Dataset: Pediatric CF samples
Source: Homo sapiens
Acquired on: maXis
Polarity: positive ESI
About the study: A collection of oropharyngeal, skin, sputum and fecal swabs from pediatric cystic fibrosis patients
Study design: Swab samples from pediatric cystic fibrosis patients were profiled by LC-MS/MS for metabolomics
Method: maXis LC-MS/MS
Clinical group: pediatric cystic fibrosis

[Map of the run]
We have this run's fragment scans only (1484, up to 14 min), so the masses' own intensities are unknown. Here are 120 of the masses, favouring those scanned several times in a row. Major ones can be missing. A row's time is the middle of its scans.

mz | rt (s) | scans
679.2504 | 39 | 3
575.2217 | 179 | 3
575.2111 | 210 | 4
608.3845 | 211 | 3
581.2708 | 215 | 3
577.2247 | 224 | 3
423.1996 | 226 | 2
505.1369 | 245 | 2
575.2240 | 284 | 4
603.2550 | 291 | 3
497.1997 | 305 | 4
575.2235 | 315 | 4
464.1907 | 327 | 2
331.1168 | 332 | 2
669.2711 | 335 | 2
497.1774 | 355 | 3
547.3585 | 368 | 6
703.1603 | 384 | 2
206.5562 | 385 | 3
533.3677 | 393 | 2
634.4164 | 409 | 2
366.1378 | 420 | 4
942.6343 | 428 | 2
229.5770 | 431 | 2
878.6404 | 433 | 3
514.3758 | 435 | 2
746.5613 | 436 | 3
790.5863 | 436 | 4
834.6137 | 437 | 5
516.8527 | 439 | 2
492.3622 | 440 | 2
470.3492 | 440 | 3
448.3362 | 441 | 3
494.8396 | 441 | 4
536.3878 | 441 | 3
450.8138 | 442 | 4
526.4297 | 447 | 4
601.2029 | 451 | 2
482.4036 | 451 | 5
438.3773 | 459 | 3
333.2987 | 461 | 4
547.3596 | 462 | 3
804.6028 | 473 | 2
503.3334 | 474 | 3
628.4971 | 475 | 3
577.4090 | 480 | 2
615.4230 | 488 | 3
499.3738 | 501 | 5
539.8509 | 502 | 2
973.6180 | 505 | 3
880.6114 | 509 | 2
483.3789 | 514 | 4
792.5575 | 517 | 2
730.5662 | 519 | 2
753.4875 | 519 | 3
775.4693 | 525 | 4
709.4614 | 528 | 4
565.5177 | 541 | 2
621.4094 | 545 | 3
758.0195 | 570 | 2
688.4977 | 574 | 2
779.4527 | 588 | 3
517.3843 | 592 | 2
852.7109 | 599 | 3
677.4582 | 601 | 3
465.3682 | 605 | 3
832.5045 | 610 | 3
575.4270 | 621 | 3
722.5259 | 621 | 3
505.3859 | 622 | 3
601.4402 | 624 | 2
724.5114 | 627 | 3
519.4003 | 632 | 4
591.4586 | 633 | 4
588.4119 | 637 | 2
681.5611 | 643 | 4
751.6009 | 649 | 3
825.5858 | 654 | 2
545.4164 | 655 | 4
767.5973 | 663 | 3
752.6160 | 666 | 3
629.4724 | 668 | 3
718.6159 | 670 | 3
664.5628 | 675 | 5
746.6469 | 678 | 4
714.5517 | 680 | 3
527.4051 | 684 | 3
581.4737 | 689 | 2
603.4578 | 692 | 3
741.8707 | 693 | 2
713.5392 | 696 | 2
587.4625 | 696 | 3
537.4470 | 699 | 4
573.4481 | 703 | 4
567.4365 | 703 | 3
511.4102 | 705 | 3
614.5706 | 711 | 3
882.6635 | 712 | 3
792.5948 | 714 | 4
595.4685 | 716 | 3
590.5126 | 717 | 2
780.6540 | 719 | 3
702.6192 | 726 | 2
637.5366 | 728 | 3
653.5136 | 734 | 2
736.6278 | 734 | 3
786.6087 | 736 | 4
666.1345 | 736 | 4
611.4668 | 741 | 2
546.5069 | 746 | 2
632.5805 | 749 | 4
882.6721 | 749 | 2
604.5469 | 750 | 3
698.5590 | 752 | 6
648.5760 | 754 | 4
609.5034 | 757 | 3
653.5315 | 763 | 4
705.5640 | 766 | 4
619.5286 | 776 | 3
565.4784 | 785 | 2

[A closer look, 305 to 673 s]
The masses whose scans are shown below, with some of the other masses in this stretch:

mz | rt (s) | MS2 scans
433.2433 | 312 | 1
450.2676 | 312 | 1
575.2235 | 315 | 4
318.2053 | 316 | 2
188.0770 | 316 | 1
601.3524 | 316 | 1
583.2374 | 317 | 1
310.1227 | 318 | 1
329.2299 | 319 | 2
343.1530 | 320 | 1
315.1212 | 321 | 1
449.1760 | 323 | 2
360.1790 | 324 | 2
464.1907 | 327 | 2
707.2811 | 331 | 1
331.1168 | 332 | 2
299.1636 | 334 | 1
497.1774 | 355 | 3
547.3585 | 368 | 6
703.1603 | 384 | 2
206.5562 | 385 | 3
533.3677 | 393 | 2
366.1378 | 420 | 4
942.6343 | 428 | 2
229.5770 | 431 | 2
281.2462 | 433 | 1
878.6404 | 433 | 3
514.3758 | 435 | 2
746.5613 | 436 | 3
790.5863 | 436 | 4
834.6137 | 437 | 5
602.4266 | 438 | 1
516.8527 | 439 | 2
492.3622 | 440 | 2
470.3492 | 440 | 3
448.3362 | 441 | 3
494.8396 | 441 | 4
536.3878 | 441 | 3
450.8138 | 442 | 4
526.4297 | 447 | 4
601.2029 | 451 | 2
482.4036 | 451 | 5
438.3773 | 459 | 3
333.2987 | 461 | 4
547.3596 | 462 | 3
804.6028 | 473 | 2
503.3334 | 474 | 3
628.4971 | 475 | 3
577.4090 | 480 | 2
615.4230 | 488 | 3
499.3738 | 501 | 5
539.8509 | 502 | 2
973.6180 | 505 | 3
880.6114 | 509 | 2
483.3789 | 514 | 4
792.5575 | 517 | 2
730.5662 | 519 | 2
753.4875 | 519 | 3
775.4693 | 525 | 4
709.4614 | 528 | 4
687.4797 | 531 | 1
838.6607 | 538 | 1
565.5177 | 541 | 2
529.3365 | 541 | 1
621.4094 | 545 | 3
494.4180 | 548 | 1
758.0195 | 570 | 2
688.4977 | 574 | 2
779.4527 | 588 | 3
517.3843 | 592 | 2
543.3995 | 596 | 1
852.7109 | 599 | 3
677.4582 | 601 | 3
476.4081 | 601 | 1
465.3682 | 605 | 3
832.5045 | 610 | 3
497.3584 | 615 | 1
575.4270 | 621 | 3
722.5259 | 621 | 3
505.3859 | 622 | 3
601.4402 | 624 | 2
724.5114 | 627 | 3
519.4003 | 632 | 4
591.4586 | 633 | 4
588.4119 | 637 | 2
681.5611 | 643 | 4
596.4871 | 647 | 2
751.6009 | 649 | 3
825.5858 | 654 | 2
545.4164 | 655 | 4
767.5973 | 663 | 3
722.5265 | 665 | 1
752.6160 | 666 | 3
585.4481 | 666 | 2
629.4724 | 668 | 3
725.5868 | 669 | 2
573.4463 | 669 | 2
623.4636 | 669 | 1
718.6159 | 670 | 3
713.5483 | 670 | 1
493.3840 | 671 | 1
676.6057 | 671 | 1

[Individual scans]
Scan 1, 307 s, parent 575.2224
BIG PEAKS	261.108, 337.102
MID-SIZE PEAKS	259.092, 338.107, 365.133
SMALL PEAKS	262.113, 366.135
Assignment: Ion formula probably C31H36NaO9+. (p = 0.60).
Peak assignments:
  259.092 C13H16NaO4+
  261.108 C13H18NaO4+
  337.102 C18H18NaO5+
  365.133 C20H22NaO5+

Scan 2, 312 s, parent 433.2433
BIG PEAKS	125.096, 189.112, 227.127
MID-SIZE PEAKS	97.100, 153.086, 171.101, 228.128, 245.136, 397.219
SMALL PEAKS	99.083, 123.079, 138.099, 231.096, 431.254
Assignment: Ion formula probably C21H37O9+.
Peak assignments:
  97.100 C7H13+
  125.096 C8H13O+
  171.101 C9H15O3+
  189.112 C9H17O4+
  227.127 C12H19O4+

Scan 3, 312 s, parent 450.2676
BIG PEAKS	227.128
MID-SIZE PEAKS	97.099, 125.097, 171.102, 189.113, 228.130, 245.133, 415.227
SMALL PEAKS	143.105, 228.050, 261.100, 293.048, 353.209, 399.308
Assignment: Ion formula probably C21H40NO9+.

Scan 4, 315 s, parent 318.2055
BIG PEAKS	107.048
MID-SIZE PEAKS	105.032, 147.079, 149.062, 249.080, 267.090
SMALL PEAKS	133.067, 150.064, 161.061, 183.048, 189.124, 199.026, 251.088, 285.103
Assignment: Ion formula C19H28NO3+; adduct and structure open. (p = 0.96).
Peak assignments:
  105.032 C7H5O+
  107.048 C7H7O+
  147.079 C10H11O+

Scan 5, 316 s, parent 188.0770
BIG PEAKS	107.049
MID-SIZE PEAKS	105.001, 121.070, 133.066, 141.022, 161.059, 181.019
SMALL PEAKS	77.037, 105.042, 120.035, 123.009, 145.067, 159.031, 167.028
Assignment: Unassigned.

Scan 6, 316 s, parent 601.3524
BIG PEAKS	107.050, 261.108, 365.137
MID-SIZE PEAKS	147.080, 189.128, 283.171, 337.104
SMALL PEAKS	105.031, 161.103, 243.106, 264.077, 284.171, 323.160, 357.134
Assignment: Ion formula probably C38H49O6+. (p = 0.78).
Peak assignments:
  107.050 C7H7O+
  147.080 C10H11O+
  189.128 C13H17O+
  365.137 C22H21O5+

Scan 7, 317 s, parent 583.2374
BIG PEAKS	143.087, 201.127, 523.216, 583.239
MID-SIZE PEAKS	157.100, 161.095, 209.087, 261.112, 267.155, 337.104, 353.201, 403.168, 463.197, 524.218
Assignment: Losses from the precursor: C2H4O2 to 523.216. Small ions: 157.100 C12H13+.

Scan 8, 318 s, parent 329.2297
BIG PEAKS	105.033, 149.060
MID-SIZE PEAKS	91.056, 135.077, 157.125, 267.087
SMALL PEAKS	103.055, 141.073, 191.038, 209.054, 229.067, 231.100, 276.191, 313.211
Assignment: Ion formula probably C18H33O5+. A better scan would help confirm this.

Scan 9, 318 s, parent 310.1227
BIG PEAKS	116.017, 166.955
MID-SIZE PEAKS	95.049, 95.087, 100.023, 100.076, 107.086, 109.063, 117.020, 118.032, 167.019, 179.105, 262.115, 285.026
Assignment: Small ions: 100.076 C5H10NO+, 95.049 C6H7O+.

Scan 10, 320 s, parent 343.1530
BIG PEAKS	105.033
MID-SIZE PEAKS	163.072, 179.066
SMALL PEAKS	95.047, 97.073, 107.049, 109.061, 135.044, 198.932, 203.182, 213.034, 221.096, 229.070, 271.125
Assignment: Likely formula C20H22O5 ([M+H]+, ion C20H23O5+). (p = 0.81).
Ranked candidates for C20H22O5 [M+H]+:
  2-(2-benzoyloxypropoxy)propyl benzoate, CC(COC(=O)c1ccccc1)OCC(C)OC(=O)c1ccccc1 20%
  Di(propylene glycol) dibenzoate, CC(COCC(C)OC(=O)c1ccccc1)OC(=O)c1ccccc1 10%
  other 70%
Peak assignments:
  105.033 C7H5O+
  107.049 C7H7O+
  135.044 C8H7O2+
  221.096 C16H13O+

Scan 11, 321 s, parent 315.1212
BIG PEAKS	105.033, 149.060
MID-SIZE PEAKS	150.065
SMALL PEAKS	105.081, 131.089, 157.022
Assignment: [M+H]+ of C18H18O5; probably Diethylene glycol dibenzoate, O=C(OCCOCCOC(=O)c1ccccc1)c1ccccc1 or a near isomer. (p = 0.81).
Ranked candidates for C18H18O5 [M+H]+:
  Diethylene glycol dibenzoate, O=C(OCCOCCOC(=O)c1ccccc1)c1ccccc1 47%
  other 53%
Peak assignments:
  105.033 C7H5O+
  149.060 C9H9O2+

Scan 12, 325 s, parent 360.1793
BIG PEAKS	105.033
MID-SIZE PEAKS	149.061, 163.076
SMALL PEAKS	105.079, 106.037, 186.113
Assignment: Ion formula probably C20H26NO5+. (p = 0.81).
Peak assignments:
  105.033 C7H5O+
  186.113 C9H16NO3+

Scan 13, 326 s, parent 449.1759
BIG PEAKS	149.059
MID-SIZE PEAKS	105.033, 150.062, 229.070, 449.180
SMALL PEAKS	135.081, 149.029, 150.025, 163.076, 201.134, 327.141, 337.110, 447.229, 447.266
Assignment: Ion formula probably C21H30NaO9+. A better scan would help confirm this. (p = 0.79).
Peak assignments:
  105.033 C7H5O+
  149.059 C9H9O2+
  229.070 C10H13O6+
  327.141 C14H24NaO7+
  449.180 C21H30NaO9+ precursor

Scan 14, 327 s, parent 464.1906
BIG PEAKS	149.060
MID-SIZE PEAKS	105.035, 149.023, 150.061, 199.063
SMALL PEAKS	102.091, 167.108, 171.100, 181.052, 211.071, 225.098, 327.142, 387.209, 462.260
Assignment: Ion formula probably C23H30NO9+. (p = 0.57).
Peak assignments:
  102.091 C5H12NO+
  149.023 C8H5O3+
  149.060 C9H9O2+
  199.063 C12H9NO2+•
  327.142 C16H23O7+

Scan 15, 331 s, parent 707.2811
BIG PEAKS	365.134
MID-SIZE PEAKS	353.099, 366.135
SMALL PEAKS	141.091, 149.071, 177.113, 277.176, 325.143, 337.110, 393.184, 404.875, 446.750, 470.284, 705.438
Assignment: Ion formula probably C40H44NaO10+. (p = 0.54).
Peak assignments:
  141.091 C8H13O2+
  277.176 C15H26NaO3+
  325.143 C20H21O4+
  353.099 C18H18NaO6+
  365.134 C20H22NaO5+
  393.184 C28H25O2+

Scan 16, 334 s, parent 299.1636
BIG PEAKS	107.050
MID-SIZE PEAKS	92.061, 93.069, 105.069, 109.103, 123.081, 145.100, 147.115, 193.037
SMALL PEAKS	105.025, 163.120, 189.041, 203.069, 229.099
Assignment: Ion formula probably C19H23O3+.

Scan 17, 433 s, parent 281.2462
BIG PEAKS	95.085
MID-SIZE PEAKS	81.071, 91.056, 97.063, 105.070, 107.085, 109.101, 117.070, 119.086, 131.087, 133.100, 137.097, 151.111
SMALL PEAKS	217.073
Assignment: Ion formula C18H33O2+; adduct and structure open. (p = 0.98).
Peak assignments:
  95.085 C7H11+
  105.070 C8H9+
  107.085 C8H11+
  109.101 C8H13+
  117.070 C9H9+
  119.086 C9H11+
  133.100 C10H13+
  151.111 C10H15O+

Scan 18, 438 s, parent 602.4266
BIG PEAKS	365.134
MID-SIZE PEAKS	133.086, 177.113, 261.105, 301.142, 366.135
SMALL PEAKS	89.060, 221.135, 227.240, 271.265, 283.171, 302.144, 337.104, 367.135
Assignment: Small ions: 133.086 C6H13O3+, 89.060 C4H9O2+. Commonly read as 133.086 (polyethylene glycol unit), though other structures fit.

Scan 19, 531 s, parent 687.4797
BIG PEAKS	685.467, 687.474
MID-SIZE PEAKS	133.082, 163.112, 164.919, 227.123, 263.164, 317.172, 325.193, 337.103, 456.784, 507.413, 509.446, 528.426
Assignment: No annotation.

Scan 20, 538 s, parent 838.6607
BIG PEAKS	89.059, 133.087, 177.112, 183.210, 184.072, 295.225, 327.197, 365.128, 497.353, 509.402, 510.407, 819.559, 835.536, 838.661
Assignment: Level 4: C49H93NO7P+.
Peak assignments:
  183.210 C13H27+
  184.072 C5H15NO4P+
  295.225 C18H31O3+
  327.197 C24H25N+•
  510.407 C30H57NO3P+
  838.661 C49H93NO7P+ precursor

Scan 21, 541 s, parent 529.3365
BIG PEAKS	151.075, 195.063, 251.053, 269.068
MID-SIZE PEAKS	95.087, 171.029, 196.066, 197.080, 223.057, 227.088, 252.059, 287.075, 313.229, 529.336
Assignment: Small ions: 171.029 C7H7O5+.

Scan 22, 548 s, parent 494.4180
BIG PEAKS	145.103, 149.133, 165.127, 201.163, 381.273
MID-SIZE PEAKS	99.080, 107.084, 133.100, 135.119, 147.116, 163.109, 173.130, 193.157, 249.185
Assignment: Ion formula probably C30H56NO4+.

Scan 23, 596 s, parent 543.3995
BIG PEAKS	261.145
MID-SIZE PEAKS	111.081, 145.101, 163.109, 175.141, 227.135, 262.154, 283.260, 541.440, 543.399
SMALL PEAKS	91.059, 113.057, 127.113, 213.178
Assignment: Small ions: 145.101 C11H13+, 111.081 C7H11O+.

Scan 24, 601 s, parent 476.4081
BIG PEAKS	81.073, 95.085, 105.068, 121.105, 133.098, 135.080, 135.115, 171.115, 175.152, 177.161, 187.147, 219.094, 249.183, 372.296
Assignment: Ion formula probably C30H54NO3+. Some main peaks are unassigned, so the spectrum may be mixed.

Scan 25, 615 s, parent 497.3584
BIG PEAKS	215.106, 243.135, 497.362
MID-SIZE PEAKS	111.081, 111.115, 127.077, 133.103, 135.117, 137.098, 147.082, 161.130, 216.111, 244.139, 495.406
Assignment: Ion formula probably C30H50NaO4+. (p = 0.57).
Peak assignments:
  111.081 C7H11O+
  135.117 C10H15+
  215.106 C14H15O2+
  243.135 C14H20NaO2+
  497.362 C30H50NaO4+ precursor

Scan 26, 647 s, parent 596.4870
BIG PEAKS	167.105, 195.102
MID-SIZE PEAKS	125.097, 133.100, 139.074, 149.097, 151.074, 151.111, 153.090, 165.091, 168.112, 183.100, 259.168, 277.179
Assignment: Likely formula C35H62O6 ([M+NH4]+, ion C35H66NO6+). (p = 0.92).
Peak assignments:
  125.097 C8H13O+
  133.100 C10H13+
  151.074 C9H11O2+
  151.111 C10H15O+
  153.090 C9H13O2+
  165.091 C10H13O2+
  195.102 C11H15O3+
  259.168 C17H23O2+
  277.179 C17H25O3+

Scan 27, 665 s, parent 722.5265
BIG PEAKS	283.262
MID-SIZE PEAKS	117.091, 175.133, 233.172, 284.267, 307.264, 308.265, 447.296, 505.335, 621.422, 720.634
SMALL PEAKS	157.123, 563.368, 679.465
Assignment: Small ions: 117.091 C6H13O2+.

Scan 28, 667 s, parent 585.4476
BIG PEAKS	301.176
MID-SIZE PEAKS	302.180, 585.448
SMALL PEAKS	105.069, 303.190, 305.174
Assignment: Ion formula probably C37H61O5+. A better scan would help confirm this. Some main peaks are unassigned, so the spectrum may be mixed.

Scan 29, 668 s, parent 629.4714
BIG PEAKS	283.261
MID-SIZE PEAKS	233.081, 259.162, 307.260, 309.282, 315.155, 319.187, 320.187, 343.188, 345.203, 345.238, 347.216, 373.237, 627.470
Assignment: Ion formula probably C37H66NaO6+. A better scan would help confirm this. (p = 0.74).
Peak assignments:
  233.081 C13H13O4+
  283.261 C18H35O2+
  307.260 C18H36NaO2+
  315.155 C17H24NaO4+
  319.187 C17H28NaO4+
  345.203 C19H30NaO4+
  345.238 C20H34NaO3+

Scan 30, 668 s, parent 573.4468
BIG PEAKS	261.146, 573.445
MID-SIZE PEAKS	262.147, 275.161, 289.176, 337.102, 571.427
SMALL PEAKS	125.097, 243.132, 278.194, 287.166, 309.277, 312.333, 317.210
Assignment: Ion formula probably C36H61O5+. A better scan would help confirm this.

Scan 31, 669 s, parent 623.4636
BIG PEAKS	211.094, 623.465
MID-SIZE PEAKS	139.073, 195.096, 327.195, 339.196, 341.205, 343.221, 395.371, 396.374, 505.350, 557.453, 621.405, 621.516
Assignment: Ion formula probably C38H64NaO5+. Another ion of the same compound would help confirm this. (p = 0.74).
Peak assignments:
  139.073 C6H12NaO2+
  211.094 C9H16NaO4+
  327.195 C21H27O3+
  339.196 C22H27O3+
  396.374 C29H48+•
  623.465 C38H64NaO5+ precursor

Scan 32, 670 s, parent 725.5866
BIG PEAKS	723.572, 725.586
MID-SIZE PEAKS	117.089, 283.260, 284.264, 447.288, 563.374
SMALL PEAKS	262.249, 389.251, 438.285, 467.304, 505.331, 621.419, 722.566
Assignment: Ion formula probably C41H82NaO8+. Another ion of the same compound would help confirm this.

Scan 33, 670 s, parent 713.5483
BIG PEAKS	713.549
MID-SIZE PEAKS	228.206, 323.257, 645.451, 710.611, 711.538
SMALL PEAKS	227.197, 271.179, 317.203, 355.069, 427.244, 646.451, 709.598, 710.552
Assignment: Unknown.

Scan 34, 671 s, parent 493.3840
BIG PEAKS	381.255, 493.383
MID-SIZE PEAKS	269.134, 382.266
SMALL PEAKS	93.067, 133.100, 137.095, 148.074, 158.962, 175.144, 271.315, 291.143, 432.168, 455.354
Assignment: Ion formula probably C28H54NaO5+. A better scan would help confirm this.

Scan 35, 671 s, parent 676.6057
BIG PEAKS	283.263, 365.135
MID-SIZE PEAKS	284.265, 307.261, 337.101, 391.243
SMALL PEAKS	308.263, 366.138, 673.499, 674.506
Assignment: [M+NH4]+ of C39H78O7; probably CCCCCCCCCCCCCCCC(=O)OCCOCCOCCOCCOCCOCCCCCCCCCCCCC or a near isomer.

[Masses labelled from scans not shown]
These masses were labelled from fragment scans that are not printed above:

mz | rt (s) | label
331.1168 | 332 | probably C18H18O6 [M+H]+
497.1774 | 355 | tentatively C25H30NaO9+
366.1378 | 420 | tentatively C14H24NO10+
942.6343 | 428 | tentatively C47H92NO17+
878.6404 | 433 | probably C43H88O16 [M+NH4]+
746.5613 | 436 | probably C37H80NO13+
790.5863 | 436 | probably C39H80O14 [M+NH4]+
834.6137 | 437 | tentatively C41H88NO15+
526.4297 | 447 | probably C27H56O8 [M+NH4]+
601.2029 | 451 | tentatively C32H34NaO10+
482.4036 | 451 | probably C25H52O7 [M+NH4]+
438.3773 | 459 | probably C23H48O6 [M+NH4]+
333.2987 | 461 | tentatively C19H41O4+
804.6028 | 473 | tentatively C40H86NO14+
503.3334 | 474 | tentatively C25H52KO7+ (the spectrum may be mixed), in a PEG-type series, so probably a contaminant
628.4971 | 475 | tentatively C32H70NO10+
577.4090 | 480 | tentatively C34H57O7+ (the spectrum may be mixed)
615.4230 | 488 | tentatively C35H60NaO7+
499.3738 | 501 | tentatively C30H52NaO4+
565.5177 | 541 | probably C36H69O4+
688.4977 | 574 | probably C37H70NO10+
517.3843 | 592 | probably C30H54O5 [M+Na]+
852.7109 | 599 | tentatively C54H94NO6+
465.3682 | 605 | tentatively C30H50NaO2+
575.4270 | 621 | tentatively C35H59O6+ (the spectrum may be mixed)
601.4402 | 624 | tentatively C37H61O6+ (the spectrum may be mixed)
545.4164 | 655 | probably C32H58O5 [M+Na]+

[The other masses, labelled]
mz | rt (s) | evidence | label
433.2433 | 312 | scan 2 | tentatively C21H37O9+
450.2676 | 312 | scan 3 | tentatively C21H40NO9+
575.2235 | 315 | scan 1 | tentatively C31H36NaO9+
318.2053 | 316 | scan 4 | C19H28NO3+
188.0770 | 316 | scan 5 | not assigned
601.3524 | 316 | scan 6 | tentatively C38H49O6+
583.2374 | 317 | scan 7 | not assigned
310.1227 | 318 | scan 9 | not assigned
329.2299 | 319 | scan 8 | tentatively C18H33O5+
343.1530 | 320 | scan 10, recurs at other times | probably C20H22O5 [M+H]+ (perhaps background, or a peak's tail)
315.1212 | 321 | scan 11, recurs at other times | likely Diethylene glycol dibenzoate or an isomer, C18H18O5 [M+H]+, usually a lab contaminant (perhaps background, or a peak's tail)
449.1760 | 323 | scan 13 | tentatively C21H30NaO9+
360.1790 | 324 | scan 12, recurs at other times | tentatively C20H26NO5+ (perhaps background, or a peak's tail)
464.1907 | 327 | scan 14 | tentatively C23H30NO9+
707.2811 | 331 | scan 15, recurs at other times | tentatively C40H44NaO10+ (perhaps background, or a peak's tail)
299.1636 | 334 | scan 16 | tentatively C19H23O3+
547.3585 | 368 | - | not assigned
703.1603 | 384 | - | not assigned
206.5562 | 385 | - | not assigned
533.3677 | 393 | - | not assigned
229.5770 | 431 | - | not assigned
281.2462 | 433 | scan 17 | C18H33O2+
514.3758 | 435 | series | likely a PEG-type polymer or detergent, one of a series with steps of C2H4O
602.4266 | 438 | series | likely a PEG-type polymer or detergent, one of a series with steps of C2H4O
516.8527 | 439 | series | likely a PEG-type polymer or detergent, one of a series with steps of C2H4O
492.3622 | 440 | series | likely a PEG-type polymer or detergent, one of a series with steps of C2H4O
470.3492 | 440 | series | likely a PEG-type polymer or detergent, one of a series with steps of C2H4O
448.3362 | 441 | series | likely a PEG-type polymer or detergent, one of a series with steps of C2H4O
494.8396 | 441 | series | likely a PEG-type polymer or detergent, one of a series with steps of C2H4O
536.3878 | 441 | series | likely a PEG-type polymer or detergent, one of a series with steps of C2H4O
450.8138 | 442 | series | likely a PEG-type polymer or detergent, one of a series with steps of C2H4O
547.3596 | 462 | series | likely a PEG-type polymer or detergent, one of a series with steps of C2H4O
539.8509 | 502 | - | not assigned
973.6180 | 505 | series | likely a PEG-type polymer or detergent, one of a series with steps of C2H4O
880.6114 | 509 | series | likely a PEG-type polymer or detergent, one of a series with steps of C2H4O
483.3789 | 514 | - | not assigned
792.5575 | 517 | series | likely a PEG-type polymer or detergent, one of a series with steps of C2H4O
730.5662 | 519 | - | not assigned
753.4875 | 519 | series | likely a PEG-type polymer or detergent, one of a series with steps of C2H4O
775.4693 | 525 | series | likely a PEG-type polymer or detergent, one of a series with steps of C2H4O
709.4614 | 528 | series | likely a PEG-type polymer or detergent, one of a series with steps of C2H4O
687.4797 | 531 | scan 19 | not assigned
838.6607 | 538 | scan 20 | C49H93NO7P+
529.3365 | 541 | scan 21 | not assigned
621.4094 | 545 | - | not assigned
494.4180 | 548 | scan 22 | tentatively C30H56NO4+
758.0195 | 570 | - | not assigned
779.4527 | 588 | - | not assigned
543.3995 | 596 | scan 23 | not assigned
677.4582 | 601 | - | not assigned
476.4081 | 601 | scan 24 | tentatively C30H54NO3+ (the spectrum may be mixed)
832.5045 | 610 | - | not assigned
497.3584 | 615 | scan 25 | tentatively C30H50NaO4+
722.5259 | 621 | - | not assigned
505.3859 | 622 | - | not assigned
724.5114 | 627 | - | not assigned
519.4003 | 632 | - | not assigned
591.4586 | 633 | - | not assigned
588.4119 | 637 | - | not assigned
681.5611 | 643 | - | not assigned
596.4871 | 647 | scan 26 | probably C35H62O6 [M+NH4]+
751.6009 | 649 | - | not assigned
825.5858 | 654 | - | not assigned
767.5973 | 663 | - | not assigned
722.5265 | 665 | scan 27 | not assigned
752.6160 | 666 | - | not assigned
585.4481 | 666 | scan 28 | tentatively C37H61O5+ (the spectrum may be mixed)
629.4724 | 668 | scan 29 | tentatively C37H66NaO6+
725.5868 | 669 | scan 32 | tentatively C41H82NaO8+
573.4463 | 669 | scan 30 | tentatively C36H61O5+
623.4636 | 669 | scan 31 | tentatively C38H64NaO5+
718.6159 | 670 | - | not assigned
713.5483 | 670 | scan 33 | not assigned
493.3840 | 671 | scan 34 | tentatively C28H54NaO5+
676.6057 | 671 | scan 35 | likely CCCCCCCCCCCCCCCC(=O)OCCOCCOCCOCCOCCOCCCCCCCCCCCCC or an isomer, C39H78O7 [M+NH4]+, usually a lab contaminant